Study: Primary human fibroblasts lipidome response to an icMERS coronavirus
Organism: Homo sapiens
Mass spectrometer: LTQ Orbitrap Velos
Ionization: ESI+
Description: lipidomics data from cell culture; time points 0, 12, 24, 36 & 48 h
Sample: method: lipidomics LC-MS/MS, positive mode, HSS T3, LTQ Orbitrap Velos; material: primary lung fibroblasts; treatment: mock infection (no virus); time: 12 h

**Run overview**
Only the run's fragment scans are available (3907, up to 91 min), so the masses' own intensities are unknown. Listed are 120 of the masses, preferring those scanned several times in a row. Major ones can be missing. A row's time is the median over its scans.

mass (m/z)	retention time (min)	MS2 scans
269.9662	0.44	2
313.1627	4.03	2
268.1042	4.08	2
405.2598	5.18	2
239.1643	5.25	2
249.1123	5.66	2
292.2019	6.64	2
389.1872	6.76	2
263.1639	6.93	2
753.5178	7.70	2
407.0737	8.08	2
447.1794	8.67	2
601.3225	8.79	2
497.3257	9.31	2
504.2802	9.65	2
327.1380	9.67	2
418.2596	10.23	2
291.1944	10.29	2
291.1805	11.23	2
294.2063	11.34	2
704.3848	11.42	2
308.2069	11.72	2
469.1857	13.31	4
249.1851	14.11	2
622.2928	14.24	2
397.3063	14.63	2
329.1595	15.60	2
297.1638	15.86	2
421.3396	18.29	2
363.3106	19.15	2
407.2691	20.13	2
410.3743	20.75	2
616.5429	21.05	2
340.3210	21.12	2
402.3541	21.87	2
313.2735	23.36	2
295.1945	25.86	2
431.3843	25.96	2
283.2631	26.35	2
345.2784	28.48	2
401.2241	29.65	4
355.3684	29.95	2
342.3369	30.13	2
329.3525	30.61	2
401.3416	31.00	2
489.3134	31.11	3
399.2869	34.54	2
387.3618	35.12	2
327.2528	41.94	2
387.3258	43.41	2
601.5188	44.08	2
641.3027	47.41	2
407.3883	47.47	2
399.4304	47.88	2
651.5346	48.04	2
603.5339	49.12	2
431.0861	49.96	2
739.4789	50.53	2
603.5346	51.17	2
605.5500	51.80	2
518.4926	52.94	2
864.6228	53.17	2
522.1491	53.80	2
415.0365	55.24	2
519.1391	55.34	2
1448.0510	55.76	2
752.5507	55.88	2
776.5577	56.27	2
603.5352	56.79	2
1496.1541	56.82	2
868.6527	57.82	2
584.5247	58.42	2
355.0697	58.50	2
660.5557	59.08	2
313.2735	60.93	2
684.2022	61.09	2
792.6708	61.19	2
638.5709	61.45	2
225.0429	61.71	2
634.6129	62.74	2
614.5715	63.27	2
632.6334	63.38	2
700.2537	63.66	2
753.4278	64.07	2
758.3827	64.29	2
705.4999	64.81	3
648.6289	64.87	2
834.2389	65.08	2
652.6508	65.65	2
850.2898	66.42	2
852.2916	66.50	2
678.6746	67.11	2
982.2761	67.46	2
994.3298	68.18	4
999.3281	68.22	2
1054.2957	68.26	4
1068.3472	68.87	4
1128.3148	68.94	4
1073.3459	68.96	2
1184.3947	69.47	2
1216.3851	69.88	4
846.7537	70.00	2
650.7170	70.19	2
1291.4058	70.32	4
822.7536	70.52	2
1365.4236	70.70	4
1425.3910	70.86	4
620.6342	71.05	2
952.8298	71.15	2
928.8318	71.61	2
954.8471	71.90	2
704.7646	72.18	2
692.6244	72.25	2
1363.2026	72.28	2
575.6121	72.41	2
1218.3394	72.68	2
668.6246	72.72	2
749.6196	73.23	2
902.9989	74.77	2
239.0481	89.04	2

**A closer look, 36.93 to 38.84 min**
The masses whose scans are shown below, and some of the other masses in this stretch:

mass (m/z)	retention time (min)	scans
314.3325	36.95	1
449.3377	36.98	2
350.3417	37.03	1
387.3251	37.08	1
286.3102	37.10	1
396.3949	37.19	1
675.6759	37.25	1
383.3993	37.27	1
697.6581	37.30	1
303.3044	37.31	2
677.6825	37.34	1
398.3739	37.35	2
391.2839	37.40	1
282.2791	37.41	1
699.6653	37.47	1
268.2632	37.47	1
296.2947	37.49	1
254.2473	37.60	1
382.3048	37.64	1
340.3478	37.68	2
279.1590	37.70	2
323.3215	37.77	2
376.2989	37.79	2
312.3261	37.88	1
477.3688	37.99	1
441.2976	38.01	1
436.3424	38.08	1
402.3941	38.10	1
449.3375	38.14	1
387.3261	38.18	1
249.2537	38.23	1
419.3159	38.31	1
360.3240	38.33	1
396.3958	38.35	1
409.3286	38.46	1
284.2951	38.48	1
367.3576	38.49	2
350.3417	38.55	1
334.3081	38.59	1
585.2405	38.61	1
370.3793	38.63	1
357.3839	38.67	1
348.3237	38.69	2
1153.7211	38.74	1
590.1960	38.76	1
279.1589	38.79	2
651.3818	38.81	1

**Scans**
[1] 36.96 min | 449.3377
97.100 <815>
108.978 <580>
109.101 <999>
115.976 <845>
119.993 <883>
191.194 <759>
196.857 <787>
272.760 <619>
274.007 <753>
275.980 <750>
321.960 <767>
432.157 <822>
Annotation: Tentative composition C26H45N2O4+. This scan alone may not settle the call.

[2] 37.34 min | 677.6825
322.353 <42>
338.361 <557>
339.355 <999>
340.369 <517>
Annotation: Tentative composition C44H87N2O2+. What was isolated is the M+2 isotope of that ion.

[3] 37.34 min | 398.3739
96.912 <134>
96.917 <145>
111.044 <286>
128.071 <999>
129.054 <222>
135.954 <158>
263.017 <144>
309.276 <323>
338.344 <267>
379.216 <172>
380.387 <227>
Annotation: By mass alone: 128.071 C6H10NO2+, 111.044 C6H7O2+. Ranked ion formulas (unconfirmed): C23H48N3O2+ 0.30.

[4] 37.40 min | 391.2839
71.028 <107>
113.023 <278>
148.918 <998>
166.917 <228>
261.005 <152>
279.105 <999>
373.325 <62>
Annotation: Tentative composition C24H39O4+. Some main peaks are unassigned, so the spectrum may be mixed.

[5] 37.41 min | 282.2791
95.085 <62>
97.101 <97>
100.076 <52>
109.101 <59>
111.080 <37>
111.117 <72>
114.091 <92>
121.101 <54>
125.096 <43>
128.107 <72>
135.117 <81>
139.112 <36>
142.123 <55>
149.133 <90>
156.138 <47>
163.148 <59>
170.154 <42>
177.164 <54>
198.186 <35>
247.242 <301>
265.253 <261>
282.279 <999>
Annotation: Neutral losses: NH3 to 265.253, H2O + NH3 to 247.242. A weak lead: FA 18:1 amide, C18H35NO, [M+H]+.

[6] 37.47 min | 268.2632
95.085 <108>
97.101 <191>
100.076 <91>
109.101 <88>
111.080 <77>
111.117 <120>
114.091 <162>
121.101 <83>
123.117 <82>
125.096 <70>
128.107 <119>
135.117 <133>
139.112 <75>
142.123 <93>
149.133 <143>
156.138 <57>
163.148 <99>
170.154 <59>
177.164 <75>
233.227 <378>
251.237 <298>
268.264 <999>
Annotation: Neutral losses: NH3 to 251.237, H2O + NH3 to 233.227. Assigned product ions: 251.237 C17H31O+, 233.227 C17H29+, 114.091 C6H12NO+, 97.101 C7H13+. A weak lead: FA 17:1 amide, C17H33NO, [M+H]+.

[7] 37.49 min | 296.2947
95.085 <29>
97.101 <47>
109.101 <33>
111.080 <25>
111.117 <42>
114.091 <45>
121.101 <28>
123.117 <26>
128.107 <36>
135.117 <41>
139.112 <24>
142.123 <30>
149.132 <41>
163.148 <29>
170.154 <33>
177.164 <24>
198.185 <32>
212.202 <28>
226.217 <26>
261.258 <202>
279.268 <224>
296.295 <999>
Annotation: Neutral losses: NH3 to 279.268, H2O + NH3 to 261.258. C19H38NO+; most likely C19H37NO as [M+H]+. No structure assigned. Class: Fatty Acyls.

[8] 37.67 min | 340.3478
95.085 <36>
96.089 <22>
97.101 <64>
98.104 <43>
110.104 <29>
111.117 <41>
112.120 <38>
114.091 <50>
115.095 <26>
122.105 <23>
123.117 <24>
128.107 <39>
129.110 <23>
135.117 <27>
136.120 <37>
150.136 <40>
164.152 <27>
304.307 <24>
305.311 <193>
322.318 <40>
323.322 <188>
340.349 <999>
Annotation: Neutral losses: NH3 to 323.322, H2O + NH3 to 305.311. By mass alone: 135.117 C10H15+, 128.107 C7H14NO+, 111.117 C8H15+, 97.101 C7H13+, 95.085 C7H11+.

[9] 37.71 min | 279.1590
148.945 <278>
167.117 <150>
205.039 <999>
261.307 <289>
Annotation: Ion formula C16H23O4+; adduct and structure open. This scan alone may not settle the call. Some main peaks are unassigned, so the spectrum may be mixed.

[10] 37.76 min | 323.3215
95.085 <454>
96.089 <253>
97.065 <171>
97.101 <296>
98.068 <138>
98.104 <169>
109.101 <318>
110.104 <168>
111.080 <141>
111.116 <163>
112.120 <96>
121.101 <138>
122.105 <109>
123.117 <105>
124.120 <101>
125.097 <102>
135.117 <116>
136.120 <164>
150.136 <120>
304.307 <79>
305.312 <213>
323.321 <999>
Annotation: By mass alone: 111.116 C8H15+, 111.080 C7H11O+, 109.101 C8H13+, 97.101 C7H13+, 95.085 C7H11+.

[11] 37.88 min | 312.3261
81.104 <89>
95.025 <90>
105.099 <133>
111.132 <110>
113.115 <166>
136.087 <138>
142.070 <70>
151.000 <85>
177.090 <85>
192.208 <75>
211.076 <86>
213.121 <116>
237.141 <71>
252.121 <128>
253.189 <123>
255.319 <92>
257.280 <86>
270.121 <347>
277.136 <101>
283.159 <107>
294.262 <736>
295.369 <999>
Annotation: Ion formula C20H42NO+; adduct and structure open. This scan alone may not settle the call. Some main peaks are unassigned, so the spectrum may be mixed.

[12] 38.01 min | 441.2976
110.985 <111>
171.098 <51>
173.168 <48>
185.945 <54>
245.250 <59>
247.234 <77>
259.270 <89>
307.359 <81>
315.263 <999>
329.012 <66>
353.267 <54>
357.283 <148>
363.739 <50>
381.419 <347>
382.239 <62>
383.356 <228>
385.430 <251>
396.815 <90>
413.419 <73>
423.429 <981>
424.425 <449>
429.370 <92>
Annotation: Tentative composition C26H42NaO4+. Another ion of the same compound would help confirm this.

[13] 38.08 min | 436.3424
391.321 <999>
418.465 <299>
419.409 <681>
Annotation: Neutral losses: CH3NO to 391.321. Ion formula C26H46NO4+; adduct and structure open. This scan alone may not settle the call.

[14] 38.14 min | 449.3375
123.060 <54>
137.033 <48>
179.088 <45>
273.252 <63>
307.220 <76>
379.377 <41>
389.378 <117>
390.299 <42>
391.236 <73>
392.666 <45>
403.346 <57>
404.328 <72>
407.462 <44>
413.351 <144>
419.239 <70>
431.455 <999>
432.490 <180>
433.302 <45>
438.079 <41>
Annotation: Tentative composition C26H45N2O4+. This scan alone may not settle the call. Some main peaks are unassigned, so the spectrum may be mixed.

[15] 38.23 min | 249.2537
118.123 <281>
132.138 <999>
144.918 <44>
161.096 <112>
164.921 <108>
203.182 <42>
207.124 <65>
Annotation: By mass alone: 132.138 C7H18NO+, 118.123 C6H16NO+.

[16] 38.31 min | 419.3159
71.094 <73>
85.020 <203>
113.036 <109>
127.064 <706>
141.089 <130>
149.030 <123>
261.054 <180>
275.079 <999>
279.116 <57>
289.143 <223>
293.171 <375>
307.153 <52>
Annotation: Ion formula C26H43O4+; adduct and structure open. This scan alone may not settle the call. Some main peaks are unassigned, so the spectrum may be mixed.

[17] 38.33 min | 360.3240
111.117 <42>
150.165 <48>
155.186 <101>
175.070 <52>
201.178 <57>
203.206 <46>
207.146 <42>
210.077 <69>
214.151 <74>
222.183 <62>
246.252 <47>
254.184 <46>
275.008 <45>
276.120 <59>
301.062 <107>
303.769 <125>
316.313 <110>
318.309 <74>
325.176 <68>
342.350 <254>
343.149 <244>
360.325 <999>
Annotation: Tentative composition C24H42NO+. This scan alone may not settle the call.

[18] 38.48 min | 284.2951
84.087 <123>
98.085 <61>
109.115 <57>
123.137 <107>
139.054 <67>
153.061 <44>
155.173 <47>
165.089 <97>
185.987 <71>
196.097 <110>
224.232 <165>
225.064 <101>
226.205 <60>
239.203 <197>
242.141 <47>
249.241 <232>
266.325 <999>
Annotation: Tentative composition C18H38NO+. Some main peaks are unassigned, so the spectrum may be mixed.

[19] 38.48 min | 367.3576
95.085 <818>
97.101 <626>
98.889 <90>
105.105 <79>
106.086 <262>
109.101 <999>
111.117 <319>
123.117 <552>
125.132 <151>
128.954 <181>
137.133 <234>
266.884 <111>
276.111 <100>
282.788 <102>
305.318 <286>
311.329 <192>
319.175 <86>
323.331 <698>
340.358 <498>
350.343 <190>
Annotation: Peaks explained: 323.331 C22H43O+, 109.101 C8H13+, 97.101 C7H13+, 95.085 C7H11+. A weak lead: FA 24:1, C24H46O2, [M+H]+.

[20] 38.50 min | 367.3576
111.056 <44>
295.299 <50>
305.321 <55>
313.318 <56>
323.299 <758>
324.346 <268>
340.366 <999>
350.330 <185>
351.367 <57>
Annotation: Ion formula C24H47O2+; adduct and structure open. This scan alone may not settle the call. Some main peaks are unassigned, so the spectrum may be mixed.

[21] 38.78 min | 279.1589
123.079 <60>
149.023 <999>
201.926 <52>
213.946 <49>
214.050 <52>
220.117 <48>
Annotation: Tentatively Dibutyl phthalate, CCCCOC(=O)c1ccccc1C(=O)OCCCC or a related isomer (C16H22O4, [M+H]+).

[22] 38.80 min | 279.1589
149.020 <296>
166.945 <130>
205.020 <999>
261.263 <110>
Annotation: Ion formula C16H23O4+; adduct and structure open. This scan alone may not settle the call. Some main peaks are unassigned, so the spectrum may be mixed.

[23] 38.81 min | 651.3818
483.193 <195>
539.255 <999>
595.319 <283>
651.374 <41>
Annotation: Neutral losses: C4H8 to 595.319. Ranked ion formulas (unconfirmed): C46H51O3+ 0.10.

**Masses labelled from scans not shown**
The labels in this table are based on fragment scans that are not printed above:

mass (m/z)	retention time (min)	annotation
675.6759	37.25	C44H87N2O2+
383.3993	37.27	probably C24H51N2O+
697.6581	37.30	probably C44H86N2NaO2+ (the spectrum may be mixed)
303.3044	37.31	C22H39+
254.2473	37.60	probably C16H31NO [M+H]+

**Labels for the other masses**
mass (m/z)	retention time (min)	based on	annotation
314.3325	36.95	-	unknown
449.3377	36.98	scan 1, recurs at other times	tentatively C26H45N2O4+ (perhaps background, or a peak's tail)
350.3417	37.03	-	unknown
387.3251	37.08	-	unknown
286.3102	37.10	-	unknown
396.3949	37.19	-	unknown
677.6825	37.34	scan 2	perhaps an isotope peak of C44H87N2O2+
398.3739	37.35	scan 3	unknown
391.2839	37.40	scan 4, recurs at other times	tentatively C24H39O4+ (the spectrum may be mixed) (perhaps background, or a peak's tail)
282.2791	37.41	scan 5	tentatively FA 18:1 amide, C18H35NO [M+H]+, usually a lab contaminant
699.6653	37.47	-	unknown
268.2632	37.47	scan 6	tentatively FA 17:1 amide, C17H33NO [M+H]+, usually a lab contaminant
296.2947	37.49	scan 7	probably C19H37NO [M+H]+
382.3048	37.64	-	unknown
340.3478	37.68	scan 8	unknown
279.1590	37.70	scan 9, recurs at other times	probably C16H23O4+ (the spectrum may be mixed) (perhaps background, or a peak's tail)
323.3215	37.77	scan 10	unknown
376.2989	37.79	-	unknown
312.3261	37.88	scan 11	probably C20H42NO+ (the spectrum may be mixed)
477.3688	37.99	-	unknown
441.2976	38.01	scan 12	tentatively C26H42NaO4+
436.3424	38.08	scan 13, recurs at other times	probably C26H46NO4+ (perhaps background, or a peak's tail)
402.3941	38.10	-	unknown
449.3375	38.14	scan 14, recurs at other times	tentatively C26H45N2O4+ (the spectrum may be mixed) (perhaps background, or a peak's tail)
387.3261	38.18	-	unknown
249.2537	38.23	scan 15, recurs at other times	unknown (perhaps background, or a peak's tail)
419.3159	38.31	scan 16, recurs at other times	probably C26H43O4+ (the spectrum may be mixed) (perhaps background, or a peak's tail)
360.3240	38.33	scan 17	tentatively C24H42NO+
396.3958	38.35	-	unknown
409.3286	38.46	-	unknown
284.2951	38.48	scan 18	tentatively C18H38NO+ (the spectrum may be mixed)
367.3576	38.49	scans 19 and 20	tentatively FA 24:1, C24H46O2 [M+H]+
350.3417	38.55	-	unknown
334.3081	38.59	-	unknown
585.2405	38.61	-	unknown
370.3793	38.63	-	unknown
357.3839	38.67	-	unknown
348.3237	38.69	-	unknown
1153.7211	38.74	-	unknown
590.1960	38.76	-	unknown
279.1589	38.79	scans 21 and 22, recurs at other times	tentatively Dibutyl phthalate or an isomer, C16H22O4 [M+H]+, usually a lab contaminant (perhaps background, or a peak's tail)
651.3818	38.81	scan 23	unknown